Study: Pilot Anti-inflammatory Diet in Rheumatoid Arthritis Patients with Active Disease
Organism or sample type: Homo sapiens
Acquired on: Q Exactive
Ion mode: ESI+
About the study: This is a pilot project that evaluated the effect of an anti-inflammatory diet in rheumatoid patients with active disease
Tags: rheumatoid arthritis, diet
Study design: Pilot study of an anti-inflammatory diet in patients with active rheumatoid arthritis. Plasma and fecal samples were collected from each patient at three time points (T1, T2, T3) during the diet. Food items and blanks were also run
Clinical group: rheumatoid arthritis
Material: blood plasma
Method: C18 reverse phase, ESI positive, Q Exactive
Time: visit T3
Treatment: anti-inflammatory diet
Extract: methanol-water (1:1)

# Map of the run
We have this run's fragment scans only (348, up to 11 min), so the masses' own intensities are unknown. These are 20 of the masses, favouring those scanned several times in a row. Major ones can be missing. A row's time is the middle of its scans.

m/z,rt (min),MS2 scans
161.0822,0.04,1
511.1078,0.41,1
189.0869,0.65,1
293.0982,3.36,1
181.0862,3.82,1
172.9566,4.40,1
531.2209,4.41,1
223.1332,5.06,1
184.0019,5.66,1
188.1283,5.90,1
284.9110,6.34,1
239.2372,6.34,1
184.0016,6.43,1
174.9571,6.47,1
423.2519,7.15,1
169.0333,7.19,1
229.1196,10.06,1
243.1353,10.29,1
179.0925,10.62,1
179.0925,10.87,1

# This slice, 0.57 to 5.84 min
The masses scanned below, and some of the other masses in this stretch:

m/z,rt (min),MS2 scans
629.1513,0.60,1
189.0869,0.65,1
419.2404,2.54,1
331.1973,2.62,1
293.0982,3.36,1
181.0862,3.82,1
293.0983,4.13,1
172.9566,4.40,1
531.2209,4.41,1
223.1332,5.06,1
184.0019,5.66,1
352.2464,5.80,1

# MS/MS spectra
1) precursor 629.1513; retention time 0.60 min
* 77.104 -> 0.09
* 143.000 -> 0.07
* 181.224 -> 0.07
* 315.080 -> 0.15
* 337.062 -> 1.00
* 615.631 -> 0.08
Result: Tentative formulas, best first: C30H29O15+ 0.32.

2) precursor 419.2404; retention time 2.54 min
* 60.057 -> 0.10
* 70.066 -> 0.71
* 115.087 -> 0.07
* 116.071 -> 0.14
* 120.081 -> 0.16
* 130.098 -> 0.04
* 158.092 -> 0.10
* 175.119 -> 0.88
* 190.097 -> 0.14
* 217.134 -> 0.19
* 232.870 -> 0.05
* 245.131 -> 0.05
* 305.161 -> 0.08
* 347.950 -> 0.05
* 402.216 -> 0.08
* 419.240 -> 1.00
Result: [M+H]+ of C20H30N6O4; probably prolylphenylalanylarginine, NC(N)=NCCCC(NC(=O)C(Cc1ccccc1)NC(=O)C1CCCN1)C(=O)O or a near isomer.
Peaks: m/z 419.240 C20H31N6O4+ precursor; m/z 305.161 C15H21N4O3+ (C5H10N2O lost); m/z 217.134 C13H17N2O+; m/z 190.097 C10H12N3O+; m/z 175.119 C6H15N4O2+; m/z 158.092 C6H12N3O2+; m/z 130.098 C5H12N3O+; m/z 120.081 C8H10N+; m/z 116.071 C5H10NO2+; m/z 115.087 C5H11N2O+; m/z 70.066 C4H8N+

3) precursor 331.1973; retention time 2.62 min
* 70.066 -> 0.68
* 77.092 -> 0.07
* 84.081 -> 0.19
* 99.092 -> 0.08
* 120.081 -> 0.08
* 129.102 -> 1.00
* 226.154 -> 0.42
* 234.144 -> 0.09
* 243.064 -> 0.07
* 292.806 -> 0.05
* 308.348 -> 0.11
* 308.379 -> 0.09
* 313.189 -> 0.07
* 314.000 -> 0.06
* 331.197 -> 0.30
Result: Ion formula probably C14H27N4O5+.
Peaks: m/z 331.197 C14H27N4O5+ precursor; m/z 234.144 C9H20N3O4+ (C5H7NO lost); m/z 226.154 C11H20N3O2+ (C3H7NO3 lost); m/z 129.102 C6H13N2O+; m/z 120.081 C8H10N+; m/z 99.092 C5H11N2+; m/z 84.081 C5H10N+; m/z 70.066 C4H8N+
Chance of each structure for C14H26N4O5 [M+H]+: Pro-Lys-Ser, NCCCCC(NC(=O)C1CCCN1)C(=O)NC(CO)C(=O)O, p=29%; prolylseryllysine, NCCCCC(NC(=O)C(CO)NC(=O)C1CCCN1)C(=O)O, p=11%; Lys-Pro-Ser, NCCCCC(N)C(=O)N1CCCC1C(=O)NC(CO)C(=O)O, p=6%; other, p=54%

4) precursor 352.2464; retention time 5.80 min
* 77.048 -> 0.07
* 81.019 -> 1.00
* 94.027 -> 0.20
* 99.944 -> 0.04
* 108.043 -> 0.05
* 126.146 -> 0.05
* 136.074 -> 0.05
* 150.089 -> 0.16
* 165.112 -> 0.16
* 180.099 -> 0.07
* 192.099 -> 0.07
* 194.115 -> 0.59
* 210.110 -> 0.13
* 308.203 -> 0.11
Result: Likely formula C18H35NO4 ([M+Na]+, ion C18H35NNaO4+).
Peaks: m/z 210.110 C9H17NNaO3+ (C9H18O lost); m/z 194.115 C9H17NNaO2+ (C9H18O2 lost); m/z 192.099 C9H15NNaO2+ (C9H20O2 lost); m/z 180.099 C8H15NNaO2+ (C10H20O2 lost); m/z 165.112 C7H17O4+ (C11H18NNa lost); m/z 150.089 C7H13NNaO+; m/z 136.074 C6H11NNaO+; m/z 94.027 C3H5NNaO+
Chance of each structure for C18H35NO4 [M+Na]+: CCCCCCCCC1OOC(CCCCCCCC(N)=O)O1 (in silico), p=19%; other, p=81%

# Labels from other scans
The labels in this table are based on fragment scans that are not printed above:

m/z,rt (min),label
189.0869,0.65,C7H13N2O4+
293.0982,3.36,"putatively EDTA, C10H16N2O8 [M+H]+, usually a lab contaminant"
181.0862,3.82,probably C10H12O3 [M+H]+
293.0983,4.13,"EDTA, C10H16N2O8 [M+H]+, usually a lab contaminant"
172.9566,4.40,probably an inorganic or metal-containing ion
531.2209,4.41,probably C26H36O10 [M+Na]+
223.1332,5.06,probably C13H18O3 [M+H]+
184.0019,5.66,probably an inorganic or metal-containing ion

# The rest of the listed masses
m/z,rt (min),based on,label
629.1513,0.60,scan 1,unassigned
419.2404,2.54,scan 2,"likely prolylphenylalanylarginine or an isomer, C20H30N6O4 [M+H]+"
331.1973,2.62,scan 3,tentatively C14H27N4O5+
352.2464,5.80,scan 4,probably C18H35NO4 [M+Na]+